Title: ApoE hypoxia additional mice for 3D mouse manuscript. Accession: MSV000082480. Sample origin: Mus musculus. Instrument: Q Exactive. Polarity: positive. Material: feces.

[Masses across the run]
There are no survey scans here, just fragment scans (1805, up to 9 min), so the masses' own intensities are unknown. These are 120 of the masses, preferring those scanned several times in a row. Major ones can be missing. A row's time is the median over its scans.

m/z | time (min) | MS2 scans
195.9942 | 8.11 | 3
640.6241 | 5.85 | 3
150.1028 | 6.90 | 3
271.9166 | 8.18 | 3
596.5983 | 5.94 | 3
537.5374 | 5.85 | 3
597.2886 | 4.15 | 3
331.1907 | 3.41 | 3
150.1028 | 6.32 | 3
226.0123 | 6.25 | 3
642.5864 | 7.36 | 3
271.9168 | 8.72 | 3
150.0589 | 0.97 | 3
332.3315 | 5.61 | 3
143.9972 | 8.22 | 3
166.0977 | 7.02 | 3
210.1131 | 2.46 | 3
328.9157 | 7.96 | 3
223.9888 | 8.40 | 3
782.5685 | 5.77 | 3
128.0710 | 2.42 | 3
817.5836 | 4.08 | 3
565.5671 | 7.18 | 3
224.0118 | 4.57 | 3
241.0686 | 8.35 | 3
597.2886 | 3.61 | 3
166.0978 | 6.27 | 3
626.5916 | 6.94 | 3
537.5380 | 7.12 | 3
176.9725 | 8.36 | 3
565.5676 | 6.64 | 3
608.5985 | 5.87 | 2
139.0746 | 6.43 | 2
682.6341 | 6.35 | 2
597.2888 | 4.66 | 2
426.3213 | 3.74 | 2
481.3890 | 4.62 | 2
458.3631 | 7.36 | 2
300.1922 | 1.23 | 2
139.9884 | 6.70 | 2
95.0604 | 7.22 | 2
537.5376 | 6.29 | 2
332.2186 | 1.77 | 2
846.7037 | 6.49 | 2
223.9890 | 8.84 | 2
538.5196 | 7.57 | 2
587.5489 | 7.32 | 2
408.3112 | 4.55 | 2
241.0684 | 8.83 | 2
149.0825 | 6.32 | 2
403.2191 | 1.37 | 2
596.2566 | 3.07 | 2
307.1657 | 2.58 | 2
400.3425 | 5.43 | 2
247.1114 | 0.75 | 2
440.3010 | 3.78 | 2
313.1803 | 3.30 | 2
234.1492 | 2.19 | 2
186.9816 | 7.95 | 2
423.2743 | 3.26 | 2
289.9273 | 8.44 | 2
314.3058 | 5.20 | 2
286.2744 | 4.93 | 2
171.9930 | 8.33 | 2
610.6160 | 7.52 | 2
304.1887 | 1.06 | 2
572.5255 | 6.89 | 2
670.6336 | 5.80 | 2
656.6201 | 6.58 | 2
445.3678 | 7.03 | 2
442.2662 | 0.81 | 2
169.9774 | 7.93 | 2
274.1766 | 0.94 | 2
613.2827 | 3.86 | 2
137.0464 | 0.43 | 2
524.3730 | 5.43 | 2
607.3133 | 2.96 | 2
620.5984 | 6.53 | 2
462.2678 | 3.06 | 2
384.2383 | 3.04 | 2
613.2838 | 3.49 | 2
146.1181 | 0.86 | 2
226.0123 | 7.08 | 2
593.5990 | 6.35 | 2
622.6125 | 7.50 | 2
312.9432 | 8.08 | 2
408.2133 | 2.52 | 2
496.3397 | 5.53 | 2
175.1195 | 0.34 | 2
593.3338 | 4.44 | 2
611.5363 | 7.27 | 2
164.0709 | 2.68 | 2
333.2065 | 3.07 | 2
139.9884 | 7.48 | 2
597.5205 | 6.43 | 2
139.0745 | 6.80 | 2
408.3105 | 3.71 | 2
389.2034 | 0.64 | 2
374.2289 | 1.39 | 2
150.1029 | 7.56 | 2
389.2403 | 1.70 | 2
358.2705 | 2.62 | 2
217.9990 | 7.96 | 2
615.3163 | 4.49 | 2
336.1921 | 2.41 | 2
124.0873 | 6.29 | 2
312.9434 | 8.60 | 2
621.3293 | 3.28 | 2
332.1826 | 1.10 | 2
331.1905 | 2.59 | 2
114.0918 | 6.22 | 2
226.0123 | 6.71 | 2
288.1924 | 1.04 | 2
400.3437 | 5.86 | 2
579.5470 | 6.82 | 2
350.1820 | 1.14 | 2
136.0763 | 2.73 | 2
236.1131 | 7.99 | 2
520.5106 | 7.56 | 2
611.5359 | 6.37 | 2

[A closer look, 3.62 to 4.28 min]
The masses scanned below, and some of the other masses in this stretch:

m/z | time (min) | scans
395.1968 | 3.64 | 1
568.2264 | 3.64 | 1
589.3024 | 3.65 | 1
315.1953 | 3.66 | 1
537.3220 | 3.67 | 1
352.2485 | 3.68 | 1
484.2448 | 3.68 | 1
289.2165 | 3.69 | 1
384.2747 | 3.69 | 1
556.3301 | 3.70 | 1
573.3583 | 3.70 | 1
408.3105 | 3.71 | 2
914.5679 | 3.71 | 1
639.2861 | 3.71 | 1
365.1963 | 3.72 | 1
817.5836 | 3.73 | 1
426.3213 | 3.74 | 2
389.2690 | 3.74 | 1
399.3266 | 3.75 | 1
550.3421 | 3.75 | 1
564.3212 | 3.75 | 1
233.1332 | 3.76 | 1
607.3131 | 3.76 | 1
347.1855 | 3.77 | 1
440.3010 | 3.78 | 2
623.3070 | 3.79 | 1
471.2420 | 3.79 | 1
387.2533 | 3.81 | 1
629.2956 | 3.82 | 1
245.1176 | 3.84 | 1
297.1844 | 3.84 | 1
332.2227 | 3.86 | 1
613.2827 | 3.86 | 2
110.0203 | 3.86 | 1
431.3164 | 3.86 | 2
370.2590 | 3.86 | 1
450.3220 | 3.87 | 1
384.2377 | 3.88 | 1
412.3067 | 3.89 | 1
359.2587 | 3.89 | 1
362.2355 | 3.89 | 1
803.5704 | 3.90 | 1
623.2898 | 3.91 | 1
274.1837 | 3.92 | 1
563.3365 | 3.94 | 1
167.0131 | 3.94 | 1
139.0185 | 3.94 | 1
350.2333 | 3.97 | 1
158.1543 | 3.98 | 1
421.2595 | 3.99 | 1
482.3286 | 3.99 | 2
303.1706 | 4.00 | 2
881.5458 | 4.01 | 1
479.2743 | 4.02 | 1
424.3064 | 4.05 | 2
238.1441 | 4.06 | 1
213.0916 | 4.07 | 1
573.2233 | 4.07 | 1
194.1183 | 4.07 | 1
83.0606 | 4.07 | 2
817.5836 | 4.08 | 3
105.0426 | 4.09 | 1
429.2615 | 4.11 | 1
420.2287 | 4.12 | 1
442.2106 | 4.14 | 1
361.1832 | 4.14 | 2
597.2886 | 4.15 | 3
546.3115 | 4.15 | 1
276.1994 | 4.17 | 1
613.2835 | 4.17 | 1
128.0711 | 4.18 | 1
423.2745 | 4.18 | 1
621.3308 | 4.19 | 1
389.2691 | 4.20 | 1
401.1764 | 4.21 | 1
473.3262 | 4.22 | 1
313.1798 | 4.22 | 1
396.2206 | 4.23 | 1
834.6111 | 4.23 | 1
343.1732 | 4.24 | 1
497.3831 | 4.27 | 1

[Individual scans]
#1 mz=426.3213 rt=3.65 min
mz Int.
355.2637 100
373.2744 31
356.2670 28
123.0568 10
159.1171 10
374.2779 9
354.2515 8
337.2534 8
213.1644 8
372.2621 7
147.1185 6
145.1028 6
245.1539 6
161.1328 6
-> Tentatively Muricholic acid, CC(CCC(=O)O)C1CCC2C3C(O)C(O)C4CC(O)CCC4(C)C3CCC12C (C24H40O5, [M+NH4]+). Confidence 0.68. Likely class: Steroids and steroid derivatives. A better scan would help confirm this.
Possible structures for C24H40O5 [M+NH4]+ (probability):
Muricholic acid, CC(CCC(=O)O)C1CCC2C3C(O)C(O)C4CC(O)CCC4(C)C3CCC12C: 0.68
CC(CCC(=O)O)C1CCC2C3C(O)CC4CC(O)CCC4(C)C3C(O)CC12C: 0.04
none of these: 0.28
Peak assignments:
373.2744 C24H37O3+
355.2637 C24H35O2+
337.2534 C24H33O+
213.1644 C16H21+
161.1328 C12H17+
159.1171 C12H15+

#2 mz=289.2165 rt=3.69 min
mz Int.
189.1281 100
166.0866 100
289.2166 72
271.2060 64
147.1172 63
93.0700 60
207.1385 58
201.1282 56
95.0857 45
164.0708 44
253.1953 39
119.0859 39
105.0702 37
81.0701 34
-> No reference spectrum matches. No formula scored well. Precursor loses H2O to 271.2060, 2 H2O to 253.1953. By mass alone: 147.1172 C11H15+, 119.0859 C9H11+, 105.0702 C8H9+, 95.0857 C7H11+, 93.0700 C7H9+, 81.0701 C6H9+.

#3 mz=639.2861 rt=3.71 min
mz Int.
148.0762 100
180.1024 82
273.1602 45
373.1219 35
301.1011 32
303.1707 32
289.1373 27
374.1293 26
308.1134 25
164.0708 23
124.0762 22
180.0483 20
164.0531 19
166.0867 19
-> Best ion formula, uncertain: C33H43N4O7S+. Confidence 0.55.
Peak assignments:
374.1293 C16H24NO7S+
373.1219 C19H21N2O4S+
308.1134 C15H18NO6+
303.1707 C17H23N2O3+
289.1373 C16H21N2OS+
273.1602 C16H21N2O2+
180.1024 C10H14NO2+
180.0483 C9H10NOS+
166.0867 C9H12NO2+
164.0708 C9H10NO2+
164.0531 C9H10NS+
148.0762 C9H10NO+
124.0762 C7H10NO+

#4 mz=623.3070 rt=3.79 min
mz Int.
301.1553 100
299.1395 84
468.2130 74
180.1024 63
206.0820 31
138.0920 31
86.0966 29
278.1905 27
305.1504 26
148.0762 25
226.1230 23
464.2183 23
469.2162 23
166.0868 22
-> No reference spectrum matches. No formula scored well. By mass alone: 138.0920 C8H12NO+, 86.0966 C5H12N+. Possible markers: 86.0966 (leucine or isoleucine immonium).

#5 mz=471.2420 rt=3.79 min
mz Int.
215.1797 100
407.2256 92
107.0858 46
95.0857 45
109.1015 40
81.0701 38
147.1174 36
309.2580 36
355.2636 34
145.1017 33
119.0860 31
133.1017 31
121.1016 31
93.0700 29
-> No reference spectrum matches. No formula scored well. Precursor loses CH2O2 + H2O to 407.2256. By mass alone: 147.1174 C11H15+, 145.1017 C11H13+, 133.1017 C10H13+, 121.1016 C9H13+, 119.0860 C9H11+, 109.1015 C8H13+, 107.0858 C8H11+, 95.0857 C7H11+, 93.0700 C7H9+, 81.0701 C6H9+.

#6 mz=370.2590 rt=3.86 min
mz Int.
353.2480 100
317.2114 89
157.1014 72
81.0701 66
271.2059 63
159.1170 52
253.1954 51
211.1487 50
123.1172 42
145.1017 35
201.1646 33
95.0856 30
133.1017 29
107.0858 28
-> Likely formula C20H32O5 ([M+NH4]+, ion C20H36NO5+). Confidence 0.92.
Peak assignments:
317.2114 C20H29O3+
271.2059 C19H27O+
253.1954 C19H25+
201.1646 C15H21+
159.1170 C12H15+
157.1014 C12H13+
145.1017 C11H13+
133.1017 C10H13+
123.1172 C9H15+
107.0858 C8H11+
95.0856 C7H11+
81.0701 C6H9+

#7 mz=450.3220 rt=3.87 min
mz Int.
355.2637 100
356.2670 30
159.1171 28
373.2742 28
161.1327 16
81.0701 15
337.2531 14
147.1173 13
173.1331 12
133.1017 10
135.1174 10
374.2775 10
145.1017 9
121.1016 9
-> Likely formula C26H40O5 ([M+NH4]+, ion C26H44NO5+). Confidence 0.84. Likely class: Steroids and steroid derivatives.
Possible structures for C26H40O5 [M+NH4]+ (probability):
CC(=O)OC1CCC2(C)C(CC(=O)C3C2CCC2(C)C(C(C)CCC(=O)O)CCC32)C1: 0.10
CC(=O)OC1CCC2(C)C(C1)C(=O)CC1C2CCC2(C)C(C(C)CCC(=O)O)CCC12 (in silico): 0.04
none of these: 0.86
Peak assignments:
373.2742 C24H37O3+
355.2637 C24H35O2+
337.2531 C24H33O+
173.1331 C13H17+
161.1327 C12H17+
159.1171 C12H15+
147.1173 C11H15+
145.1017 C11H13+
135.1174 C10H15+
133.1017 C10H13+
121.1016 C9H13+
81.0701 C6H9+

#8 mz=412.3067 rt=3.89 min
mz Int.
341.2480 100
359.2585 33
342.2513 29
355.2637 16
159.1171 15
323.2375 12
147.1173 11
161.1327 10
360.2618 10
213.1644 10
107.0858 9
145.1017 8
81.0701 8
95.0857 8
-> Tentatively Norcholic acid, CC(CC(=O)O)C1CCC2C3C(O)CC4CC(O)CCC4(C)C3CC(O)C12C (C23H38O5, [M+NH4]+). Confidence 0.52. Likely class: Steroids and steroid derivatives.
Possible structures for C23H38O5 [M+NH4]+ (probability):
Norcholic acid, CC(CC(=O)O)C1CCC2C3C(O)CC4CC(O)CCC4(C)C3CC(O)C12C: 0.52
CC(CCC(=O)O)C1CCC2C1C(O)CC1C2C(O)CC2CC(O)CCC21C: 0.08
CC(CCC(=O)O)C1CCC2C3C(O)CC4CC(O)CCC4C3CC(O)C12C: 0.05
Noravicholic acid, CC(CC(=O)O)C1C(O)CC2C3C(O)CC4CC(O)CCC4(C)C3CCC21C: 0.04
CC(CCC(=O)O)C1C(O)CC2C1CCC1C2C(O)CC2CC(O)CCC21C: 0.04
none of these: 0.27
Peak assignments:
359.2585 C23H35O3+
341.2480 C23H33O2+
323.2375 C23H31O+
213.1644 C16H21+
161.1327 C12H17+
159.1171 C12H15+
147.1173 C11H15+
145.1017 C11H13+
107.0858 C8H11+
95.0857 C7H11+
81.0701 C6H9+

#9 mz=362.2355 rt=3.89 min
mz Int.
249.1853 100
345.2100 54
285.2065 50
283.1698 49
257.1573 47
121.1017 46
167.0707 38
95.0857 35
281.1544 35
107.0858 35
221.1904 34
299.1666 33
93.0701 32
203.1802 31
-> Best ion formula, uncertain: C18H36NO4S+. Confidence 0.78.
Peak assignments:
345.2100 C18H33O4S+
285.2065 C16H29O4+
257.1573 C14H25O2S+
249.1853 C16H25O2+
221.1904 C15H25O+
203.1802 C15H23+
167.0707 C9H11O3+
121.1017 C9H13+
107.0858 C8H11+
95.0857 C7H11+
93.0701 C7H9+

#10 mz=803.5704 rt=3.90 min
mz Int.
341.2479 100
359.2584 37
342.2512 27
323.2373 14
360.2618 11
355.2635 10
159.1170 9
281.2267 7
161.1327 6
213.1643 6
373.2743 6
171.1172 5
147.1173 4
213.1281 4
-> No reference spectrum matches. No formula scored well. By mass alone: 161.1327 C12H17+, 159.1170 C12H15+.

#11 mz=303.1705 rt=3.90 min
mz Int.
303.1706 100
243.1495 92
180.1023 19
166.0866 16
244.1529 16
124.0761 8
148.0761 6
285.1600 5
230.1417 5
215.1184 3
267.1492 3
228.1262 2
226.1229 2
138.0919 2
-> Tentatively CCC1=C(C)C(=O)NC1=Cc1[nH]c(C)c(CCC(=O)O)c1C or a related isomer (C17H22N2O3, [M+H]+). Confidence 0.52. Likely class: Tetrapyrroles and derivatives.
Possible structures for C17H22N2O3 [M+H]+ (probability):
CCC1=C(C)C(=O)NC1=Cc1[nH]c(C)c(CCC(=O)O)c1C: 0.29
CCC1=C(CC)C(=Cc2[nH]cc(CCC(=O)O)c2C)NC1=O: 0.05
CCC1=C(C)C(=O)NC1=Cc1cc(C)c(CCCC(=O)O)[nH]1: 0.04
none of these: 0.62
Peak assignments:
303.1706 C17H23N2O3+ precursor
285.1600 C17H21N2O2+
243.1495 C15H19N2O+
180.1023 C10H14NO2+
166.0866 C9H12NO2+
148.0761 C9H10NO+
124.0761 C7H10NO+

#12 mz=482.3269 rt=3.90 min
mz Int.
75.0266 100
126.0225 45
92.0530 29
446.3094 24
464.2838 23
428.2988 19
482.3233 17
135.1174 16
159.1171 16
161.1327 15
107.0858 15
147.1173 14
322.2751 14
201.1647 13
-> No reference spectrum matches. No formula scored well. By mass alone: 161.1327 C12H17+, 159.1171 C12H15+, 147.1173 C11H15+, 135.1174 C10H15+, 107.0858 C8H11+.

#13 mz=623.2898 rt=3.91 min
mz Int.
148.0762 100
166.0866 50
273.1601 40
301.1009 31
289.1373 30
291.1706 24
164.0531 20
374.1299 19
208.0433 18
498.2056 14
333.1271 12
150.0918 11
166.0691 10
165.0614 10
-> Best ion formula, uncertain: C33H43N4O6S+. Confidence 0.66.
Peak assignments:
498.2056 C26H32N3O5S+
374.1299 C19H22N2O4S+•
291.1706 C16H23N2O3+
289.1373 C16H21N2OS+
273.1601 C16H21N2O2+
208.0433 C10H10NO2S+
166.0866 C9H12NO2+
166.0691 C9H12NS+
164.0531 C9H10NS+
150.0918 C9H12NO+
148.0762 C9H10NO+

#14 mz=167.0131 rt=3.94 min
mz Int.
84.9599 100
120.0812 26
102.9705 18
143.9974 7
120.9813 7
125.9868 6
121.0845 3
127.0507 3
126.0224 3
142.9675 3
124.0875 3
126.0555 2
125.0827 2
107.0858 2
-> Likely calcium adduct ion: CaC5H7N2O2+. Confidence 0.86.

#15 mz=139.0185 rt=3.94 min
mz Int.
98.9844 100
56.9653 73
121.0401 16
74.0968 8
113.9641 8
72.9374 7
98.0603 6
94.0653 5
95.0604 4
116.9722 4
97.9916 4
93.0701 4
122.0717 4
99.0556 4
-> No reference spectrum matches. No formula scored well.

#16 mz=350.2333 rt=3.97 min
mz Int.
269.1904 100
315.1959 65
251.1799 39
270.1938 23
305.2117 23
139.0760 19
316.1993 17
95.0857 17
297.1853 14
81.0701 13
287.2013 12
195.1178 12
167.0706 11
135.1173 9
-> Tentatively CC(C)(O)c1ccc2c(c1)C(O)CC1C(C)(C(=O)O)CCCC21C or a related isomer (C20H28O4, [M+NH4]+). Confidence 0.62.
Possible structures for C20H28O4 [M+NH4]+ (probability):
CC(C)(O)c1ccc2c(c1)C(O)CC1C(C)(C(=O)O)CCCC21C: 0.27
CC(CO)c1ccc2c(c1)C(O)CC1C(C)(C(=O)O)CCCC21C: 0.12
1beta,7beta-Dihydroxydehydroabietic acid, CC(C)c1ccc2c(c1)C(O)CC1C(C)(C(=O)O)CCC(O)C21C: 0.05
CC(C)(O)c1ccc2c(c1)CCC1C(C)(C(=O)O)CCC(O)C21C: 0.03
CC(O)(CO)c1ccc2c(c1)CCC1C(C)(C(=O)O)CCCC21C: 0.03
none of these: 0.50
Peak assignments:
315.1959 C20H27O3+
305.2117 C19H29O3+
297.1853 C20H25O2+
287.2013 C19H27O2+
269.1904 C19H25O+
251.1799 C19H23+
167.0706 C9H11O3+
139.0760 C8H11O2+
135.1173 C10H15+
95.0857 C7H11+
81.0701 C6H9+

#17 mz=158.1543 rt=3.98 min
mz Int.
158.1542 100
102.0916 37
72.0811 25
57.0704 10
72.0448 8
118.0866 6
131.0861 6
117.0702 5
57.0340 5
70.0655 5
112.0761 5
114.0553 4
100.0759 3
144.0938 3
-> Likely formula C9H19NO ([M+H]+, ion C9H20NO+). Confidence 0.76.
Peak assignments:
158.1542 C9H20NO+ precursor
102.0916 C5H12NO+
100.0759 C5H10NO+
72.0811 C4H10N+
72.0448 C3H6NO+
70.0655 C4H8N+
57.0704 C4H9+
57.0340 C3H5O+

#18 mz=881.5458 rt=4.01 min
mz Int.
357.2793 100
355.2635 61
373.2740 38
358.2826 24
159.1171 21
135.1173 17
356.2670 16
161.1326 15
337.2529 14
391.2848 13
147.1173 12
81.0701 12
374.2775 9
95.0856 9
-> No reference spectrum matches. No formula scored well. By mass alone: 161.1326 C12H17+, 159.1171 C12H15+, 147.1173 C11H15+, 135.1173 C10H15+, 95.0856 C7H11+, 81.0701 C6H9+.

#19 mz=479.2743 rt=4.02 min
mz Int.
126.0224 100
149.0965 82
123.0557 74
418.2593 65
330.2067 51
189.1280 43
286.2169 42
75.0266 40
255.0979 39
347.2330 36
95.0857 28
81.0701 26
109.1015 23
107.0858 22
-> Best ion formula, uncertain: C25H39N2O7+. A better scan would help confirm this. Confidence 0.71.
Peak assignments:
418.2593 C24H36NO5+
347.2330 C20H31N2O3+
330.2067 C20H28NO3+
286.2169 C19H28NO+
255.0979 C11H15N2O5+
189.1280 C13H17O+
149.0965 C10H13O+
123.0557 C6H7N2O+
109.1015 C8H13+
107.0858 C8H11+
95.0857 C7H11+
81.0701 C6H9+

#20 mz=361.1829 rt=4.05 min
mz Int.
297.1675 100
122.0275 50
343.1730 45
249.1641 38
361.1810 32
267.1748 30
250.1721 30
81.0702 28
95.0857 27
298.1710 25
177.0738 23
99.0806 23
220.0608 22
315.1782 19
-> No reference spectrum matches. No formula scored well. Precursor loses H2O to 343.1730, CH2O2 to 315.1782, CH2O2 + H2O to 297.1675. By mass alone: 99.0806 C6H11O+, 95.0857 C7H11+, 81.0702 C6H9+.

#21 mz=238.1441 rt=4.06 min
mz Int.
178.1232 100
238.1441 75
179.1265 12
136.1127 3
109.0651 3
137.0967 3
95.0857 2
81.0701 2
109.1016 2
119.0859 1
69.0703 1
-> Likely formula C13H19NO3 ([M+H]+, ion C13H20NO3+). Confidence 0.77.
Peak assignments:
238.1441 C13H20NO3+ precursor
178.1232 C11H16NO+

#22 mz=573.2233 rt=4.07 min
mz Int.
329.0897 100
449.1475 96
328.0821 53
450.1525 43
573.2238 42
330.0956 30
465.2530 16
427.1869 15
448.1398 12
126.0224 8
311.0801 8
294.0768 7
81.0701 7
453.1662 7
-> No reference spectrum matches. No formula scored well. By mass alone: 81.0701 C6H9+.

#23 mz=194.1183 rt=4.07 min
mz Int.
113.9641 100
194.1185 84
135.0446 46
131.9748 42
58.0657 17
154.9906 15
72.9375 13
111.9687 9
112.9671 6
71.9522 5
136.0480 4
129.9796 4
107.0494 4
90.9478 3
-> Best ion formula, uncertain: C11H16NO2+. Some main peaks are unassigned, so the spectrum may be mixed.

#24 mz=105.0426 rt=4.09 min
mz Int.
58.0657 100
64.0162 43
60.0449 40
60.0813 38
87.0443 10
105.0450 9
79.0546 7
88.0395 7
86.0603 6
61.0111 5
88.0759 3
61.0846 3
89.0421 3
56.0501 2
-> The ion is C4H6N2Na+. This ion alone may not settle the call.

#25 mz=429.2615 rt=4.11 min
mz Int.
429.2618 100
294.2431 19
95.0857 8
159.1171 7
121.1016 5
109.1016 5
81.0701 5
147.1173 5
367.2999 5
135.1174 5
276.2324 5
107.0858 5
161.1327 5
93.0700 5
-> Likely formula C24H38O5 ([M+Na]+, ion C24H38NaO5+). Confidence 0.97. Likely class: Steroids and steroid derivatives.
Possible structures for C24H38O5 [M+Na]+ (probability):
3-Dehydrocholic acid, CC(CCC(=O)O)C1CCC2C3C(O)CC4CC(=O)CCC4(C)C3CC(O)C12C: 0.40
CC(CCC(=O)O)C1CC(=O)C2C3CCC4CC(O)CCC4(C)C3CC(O)C12C: 0.05
3alpha,6beta,7beta-Trihydroxy-5beta-chol-22-en-24-oic Acid, CC(C=CC(=O)O)C1CCC2C3C(O)C(O)C4CC(O)CCC4(C)C3CCC12C: 0.04
none of these: 0.51
Peak assignments:
429.2618 C24H38NaO5+ precursor
161.1327 C12H17+
159.1171 C12H15+
147.1173 C11H15+
135.1174 C10H15+
121.1016 C9H13+
109.1016 C8H13+
107.0858 C8H11+
95.0857 C7H11+
93.0700 C7H9+
81.0701 C6H9+

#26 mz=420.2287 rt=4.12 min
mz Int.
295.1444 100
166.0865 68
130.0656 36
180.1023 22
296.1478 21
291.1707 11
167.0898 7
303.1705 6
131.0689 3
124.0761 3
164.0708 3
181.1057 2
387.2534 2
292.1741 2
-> Best ion formula, uncertain: C25H30N3O3+. Confidence 0.61.
Peak assignments:
303.1705 C17H23N2O3+
295.1444 C18H19N2O2+
291.1707 C16H23N2O3+
180.1023 C10H14NO2+
166.0865 C9H12NO2+
130.0656 C9H8N+

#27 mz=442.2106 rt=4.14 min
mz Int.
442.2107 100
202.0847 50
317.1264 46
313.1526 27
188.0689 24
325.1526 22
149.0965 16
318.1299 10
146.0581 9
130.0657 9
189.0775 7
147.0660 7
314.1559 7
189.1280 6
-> Likely formula C25H29N3O3 ([M+Na]+, ion C25H29N3NaO3+). Confidence 0.76.
Peak assignments:
442.2107 C25H29N3NaO3+ precursor
325.1526 C17H22N2NaO3+
317.1264 C18H18N2NaO2+
313.1526 C16H22N2NaO3+
202.0847 C10H13NNaO2+
189.1280 C13H17O+
189.0775 C9H12NNaO2+•
188.0689 C9H11NNaO2+
149.0965 C10H13O+
146.0581 C7H9NNaO+
130.0657 C9H8N+

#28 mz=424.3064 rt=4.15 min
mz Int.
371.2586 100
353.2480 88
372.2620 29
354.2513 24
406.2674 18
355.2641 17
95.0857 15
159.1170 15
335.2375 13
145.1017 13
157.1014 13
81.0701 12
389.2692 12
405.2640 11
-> Elutes with scan 25, and together they fit one molecule, C24H38O5, as [M+Na]+ there and [M+NH4]+ here. Tentative: 3-Dehydrocholic acid (C24H38O5, [M+NH4]+), O=C1CCC2(C)C(C1)CC(O)C1C2CC(O)C2(C)C(C(C)CCC(=O)O)CCC12, or a close isomer. Compound class: Lipids and lipid-like molecules > Steroids and steroid derivatives.
Peak assignments:
371.2586 C24H35O3+
353.2480 C24H33O2+
335.2375 C24H31O+
159.1170 C12H15+
157.1014 C12H13+
145.1017 C11H13+
95.0857 C7H11+
81.0701 C6H9+

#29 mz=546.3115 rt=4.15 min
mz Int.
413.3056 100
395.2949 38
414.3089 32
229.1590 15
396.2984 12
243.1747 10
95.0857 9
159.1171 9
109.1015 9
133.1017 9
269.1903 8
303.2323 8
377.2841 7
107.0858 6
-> Best ion formula, uncertain: C27H48NO8S+.

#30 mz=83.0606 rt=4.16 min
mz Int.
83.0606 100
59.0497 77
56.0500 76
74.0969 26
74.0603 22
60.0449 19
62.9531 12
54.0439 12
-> The ion is C4H7N2+.

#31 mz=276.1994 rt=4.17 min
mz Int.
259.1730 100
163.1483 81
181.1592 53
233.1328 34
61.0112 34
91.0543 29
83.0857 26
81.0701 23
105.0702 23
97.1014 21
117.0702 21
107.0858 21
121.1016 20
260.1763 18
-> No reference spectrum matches. Ranked ion formulas (unconfirmed): C14H30NO2S+ 0.84. The first would be C14H29NO2S as [M+H]+. Assuming C14H30NO2S+: assigned ions: 259.1730 C14H27O2S+, 181.1592 C12H21O+, 163.1483 C12H19+, 121.1016 C9H13+, 117.0702 C9H9+, 107.0858 C8H11+, 105.0702 C8H9+, 97.1014 C7H13+, 91.0543 C7H7+, 83.0857 C6H11+, 81.0701 C6H9+, 61.0112 C2H5S+. Precursor loses NH3 to 259.1730.

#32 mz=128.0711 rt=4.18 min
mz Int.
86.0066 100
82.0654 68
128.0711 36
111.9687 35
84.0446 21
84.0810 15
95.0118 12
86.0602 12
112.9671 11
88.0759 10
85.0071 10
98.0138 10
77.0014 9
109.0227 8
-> Best ion formula, uncertain: C6H10NO2+.

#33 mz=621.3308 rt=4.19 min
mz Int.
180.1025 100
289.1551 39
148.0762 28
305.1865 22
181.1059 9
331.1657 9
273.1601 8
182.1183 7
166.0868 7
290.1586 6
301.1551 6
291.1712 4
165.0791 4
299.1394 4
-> Best ion formula, uncertain: C34H45N4O7+. Confidence 0.65.
Peak assignments:
331.1657 C18H23N2O4+
305.1865 C17H25N2O3+
301.1551 C17H21N2O3+
289.1551 C16H21N2O3+
273.1601 C16H21N2O2+
182.1183 C10H16NO2+
180.1025 C10H14NO2+
166.0868 C9H12NO2+
148.0762 C9H10NO+

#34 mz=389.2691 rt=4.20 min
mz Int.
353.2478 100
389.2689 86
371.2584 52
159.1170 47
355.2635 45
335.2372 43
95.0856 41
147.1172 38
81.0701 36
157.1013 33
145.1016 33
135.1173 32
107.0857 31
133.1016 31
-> The ion is C24H37O4+. Confidence 1.00. Likely class: Steroids and steroid derivatives.
Peak assignments:
389.2689 C24H37O4+ precursor
371.2584 C24H35O3+
353.2478 C24H33O2+
335.2372 C24H31O+
159.1170 C12H15+
157.1013 C12H13+
147.1172 C11H15+
145.1016 C11H13+
135.1173 C10H15+
133.1016 C10H13+
107.0857 C8H11+
95.0856 C7H11+
81.0701 C6H9+

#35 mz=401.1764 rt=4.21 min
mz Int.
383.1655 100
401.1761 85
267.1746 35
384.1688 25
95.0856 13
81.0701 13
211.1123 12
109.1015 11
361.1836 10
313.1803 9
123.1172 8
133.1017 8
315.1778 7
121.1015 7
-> Likely formula C21H30O4S ([M+Na]+, ion C21H30NaO4S+). This ion alone may not settle the call. Confidence 0.81.
Peak assignments:
401.1761 C21H30NaO4S+ precursor
383.1655 C21H28NaO3S+
361.1836 C21H29O3S+
315.1778 C20H27OS+
267.1746 C19H23O+
133.1017 C10H13+
123.1172 C9H15+
121.1015 C9H13+
109.1015 C8H13+
95.0856 C7H11+
81.0701 C6H9+

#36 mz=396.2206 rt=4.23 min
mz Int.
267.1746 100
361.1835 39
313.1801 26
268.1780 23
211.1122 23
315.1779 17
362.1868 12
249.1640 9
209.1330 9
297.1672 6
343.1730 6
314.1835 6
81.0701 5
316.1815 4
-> Appears at about the same time as scan 35, and the two masses fit one molecule, C21H30O4S, as [M+Na]+ there and [M+NH4]+ here. That would make the ion C21H34NO4S+.
Peak assignments:
361.1835 C21H29O3S+
343.1730 C21H27O2S+
315.1779 C20H27OS+
313.1801 C20H25O3+
297.1672 C20H25S+
267.1746 C19H23O+
249.1640 C19H21+
211.1122 C15H15O+
209.1330 C16H17+
81.0701 C6H9+

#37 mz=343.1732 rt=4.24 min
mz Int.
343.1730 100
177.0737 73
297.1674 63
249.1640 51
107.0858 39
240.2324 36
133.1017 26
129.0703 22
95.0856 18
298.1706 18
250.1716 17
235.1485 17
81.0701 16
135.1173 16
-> Best ion formula, uncertain: C21H27O2S+. Confidence 0.58.
Peak assignments:
343.1730 C21H27O2S+ precursor
297.1674 C20H25S+
250.1716 C19H22+•
249.1640 C19H21+
235.1485 C18H19+
177.0737 C11H13S+
135.1173 C10H15+
133.1017 C10H13+
129.0703 C10H9+
107.0858 C8H11+
95.0856 C7H11+
81.0701 C6H9+

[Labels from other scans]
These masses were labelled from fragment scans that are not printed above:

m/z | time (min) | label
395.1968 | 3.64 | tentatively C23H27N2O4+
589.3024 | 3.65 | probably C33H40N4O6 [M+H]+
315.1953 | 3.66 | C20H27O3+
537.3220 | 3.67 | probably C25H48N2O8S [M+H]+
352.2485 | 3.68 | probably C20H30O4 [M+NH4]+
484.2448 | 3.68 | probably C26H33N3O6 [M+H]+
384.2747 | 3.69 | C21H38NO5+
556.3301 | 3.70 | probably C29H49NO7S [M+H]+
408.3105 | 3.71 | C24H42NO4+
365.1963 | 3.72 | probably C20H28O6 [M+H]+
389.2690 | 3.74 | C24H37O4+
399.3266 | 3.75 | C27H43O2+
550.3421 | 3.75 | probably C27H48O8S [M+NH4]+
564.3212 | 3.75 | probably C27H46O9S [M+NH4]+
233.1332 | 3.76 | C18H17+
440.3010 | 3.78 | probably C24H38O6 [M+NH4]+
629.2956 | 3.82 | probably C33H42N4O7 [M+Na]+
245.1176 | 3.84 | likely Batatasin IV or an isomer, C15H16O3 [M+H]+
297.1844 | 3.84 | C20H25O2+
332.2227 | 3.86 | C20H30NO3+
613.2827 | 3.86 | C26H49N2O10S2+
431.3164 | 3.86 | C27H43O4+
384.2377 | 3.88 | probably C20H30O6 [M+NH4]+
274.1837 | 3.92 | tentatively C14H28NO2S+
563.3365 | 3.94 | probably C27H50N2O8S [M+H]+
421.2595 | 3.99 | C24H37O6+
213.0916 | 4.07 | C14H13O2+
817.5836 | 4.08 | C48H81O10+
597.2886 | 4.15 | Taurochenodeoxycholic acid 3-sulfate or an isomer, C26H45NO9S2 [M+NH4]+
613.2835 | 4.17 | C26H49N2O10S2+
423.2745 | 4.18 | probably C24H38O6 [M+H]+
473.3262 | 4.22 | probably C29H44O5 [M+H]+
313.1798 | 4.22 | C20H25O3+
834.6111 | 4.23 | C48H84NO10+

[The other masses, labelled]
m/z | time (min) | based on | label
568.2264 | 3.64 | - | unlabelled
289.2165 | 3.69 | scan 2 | unlabelled
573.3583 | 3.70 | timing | probably [M+NH4]+ of the molecule that gives 556.3301 (C29H49NO7S)
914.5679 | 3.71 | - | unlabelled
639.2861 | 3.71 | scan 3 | tentatively C33H43N4O7S+
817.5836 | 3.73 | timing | probably [2M+H]+ of the molecule that gives 426.3213 (tentatively Muricholic acid)
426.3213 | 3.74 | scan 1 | tentatively Muricholic acid, C24H40O5 [M+NH4]+
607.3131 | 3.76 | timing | probably [M+H]+ of the molecule that gives 629.2956 (C33H42N4O7)
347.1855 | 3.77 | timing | probably [M+H-H2O]+ of the molecule that gives 365.1963 (C20H28O6)
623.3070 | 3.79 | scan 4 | unlabelled
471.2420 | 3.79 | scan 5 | unlabelled
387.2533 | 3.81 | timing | probably [M+H-2H2O]+ of the molecule that gives 440.3010 (C24H38O6)
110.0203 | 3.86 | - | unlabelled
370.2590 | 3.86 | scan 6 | probably C20H32O5 [M+NH4]+
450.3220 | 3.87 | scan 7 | probably C26H40O5 [M+NH4]+
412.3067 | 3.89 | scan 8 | tentatively Norcholic acid, C23H38O5 [M+NH4]+
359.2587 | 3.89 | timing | probably [M+H-2H2O]+ of the molecule that gives 412.3067 (tentatively Norcholic acid)
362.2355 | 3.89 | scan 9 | tentatively C18H36NO4S+
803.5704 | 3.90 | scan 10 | unlabelled
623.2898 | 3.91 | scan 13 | tentatively C33H43N4O6S+
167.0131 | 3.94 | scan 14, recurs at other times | probably a calcium adduct ion (perhaps background, or a peak's tail)
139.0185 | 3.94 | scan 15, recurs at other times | unlabelled (perhaps background, or a peak's tail)
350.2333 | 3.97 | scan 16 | tentatively CC(C)(O)c1ccc2c(c1)C(O)CC1C(C)(C(=O)O)CCCC21C or an isomer, C20H28O4 [M+NH4]+
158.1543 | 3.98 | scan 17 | probably C9H19NO [M+H]+
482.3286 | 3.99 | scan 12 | unlabelled
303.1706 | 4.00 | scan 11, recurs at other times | tentatively CCC1=C(C)C(=O)NC1=Cc1[nH]c(C)c(CCC(=O)O)c1C or an isomer, C17H22N2O3 [M+H]+ (perhaps background, or a peak's tail)
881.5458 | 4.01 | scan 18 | unlabelled
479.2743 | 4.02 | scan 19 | tentatively C25H39N2O7+
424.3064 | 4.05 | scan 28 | tentatively 3-Dehydrocholic acid or an isomer, C24H38O5 [M+NH4]+
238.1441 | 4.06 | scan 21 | probably C13H19NO3 [M+H]+
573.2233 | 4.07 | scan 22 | unlabelled
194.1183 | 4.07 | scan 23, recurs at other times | tentatively C11H16NO2+ (the spectrum may be mixed) (perhaps background, or a peak's tail)
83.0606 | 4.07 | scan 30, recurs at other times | probably C4H7N2+ (perhaps background, or a peak's tail)
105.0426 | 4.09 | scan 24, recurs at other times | probably C4H6N2Na+ (perhaps background, or a peak's tail)
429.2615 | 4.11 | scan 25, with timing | probably [M+Na]+ of the molecule that gives 424.3064 (tentatively 3-Dehydrocholic acid or an isomer)
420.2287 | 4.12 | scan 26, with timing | probably [M+H]+ of the molecule that gives 442.2106 (C25H29N3O3)
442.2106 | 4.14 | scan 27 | probably C25H29N3O3 [M+Na]+
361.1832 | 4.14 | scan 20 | unlabelled
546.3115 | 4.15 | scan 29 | tentatively C27H48NO8S+
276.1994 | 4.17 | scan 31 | unlabelled
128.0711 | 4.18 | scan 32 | tentatively C6H10NO2+
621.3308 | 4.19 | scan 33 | tentatively C34H45N4O7+
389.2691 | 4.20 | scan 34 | C24H37O4+
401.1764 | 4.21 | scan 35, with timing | probably [M+Na]+ of the molecule that gives 396.2206 (C21H30O4S)
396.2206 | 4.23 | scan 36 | probably C21H30O4S [M+NH4]+
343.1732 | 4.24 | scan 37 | tentatively C21H27O2S+
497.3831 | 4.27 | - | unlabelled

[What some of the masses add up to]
- At 3.70 min, 2 masses probably come from one molecule, C29H49NO7S: 556.3301 [M+H]+ and 573.3583 [M+NH4]+.
- At 3.72 min, 2 masses probably come from one molecule, C20H28O6: 365.1963 [M+H]+ and 347.1855 [M+H-H2O]+.
- At 3.74 min, 2 masses probably come from one molecule, tentatively Muricholic acid (C24H40O5): 426.3213 [M+NH4]+ and 817.5836 [2M+H]+.
- At 3.78 min, 2 masses probably come from one molecule, C24H38O6: 440.3010 [M+NH4]+ and 387.2533 [M+H-2H2O]+.
- At 3.82 min, 2 masses probably come from one molecule, C33H42N4O7: 629.2956 [M+Na]+ and 607.3131 [M+H]+.
- At 3.89 min, 2 masses probably come from one molecule, tentatively Norcholic acid (C23H38O5): 412.3067 [M+NH4]+ and 359.2587 [M+H-2H2O]+.
- At 4.05 min, 2 masses probably come from one molecule, tentatively 3-Dehydrocholic acid or an isomer (C24H38O5): 424.3064 [M+NH4]+ and 429.2615 [M+Na]+.
- At 4.14 min, 2 masses probably come from one molecule, C25H29N3O3: 442.2106 [M+Na]+ and 420.2287 [M+H]+.
- At 4.23 min, 2 masses probably come from one molecule, C21H30O4S: 396.2206 [M+NH4]+ and 401.1764 [M+Na]+.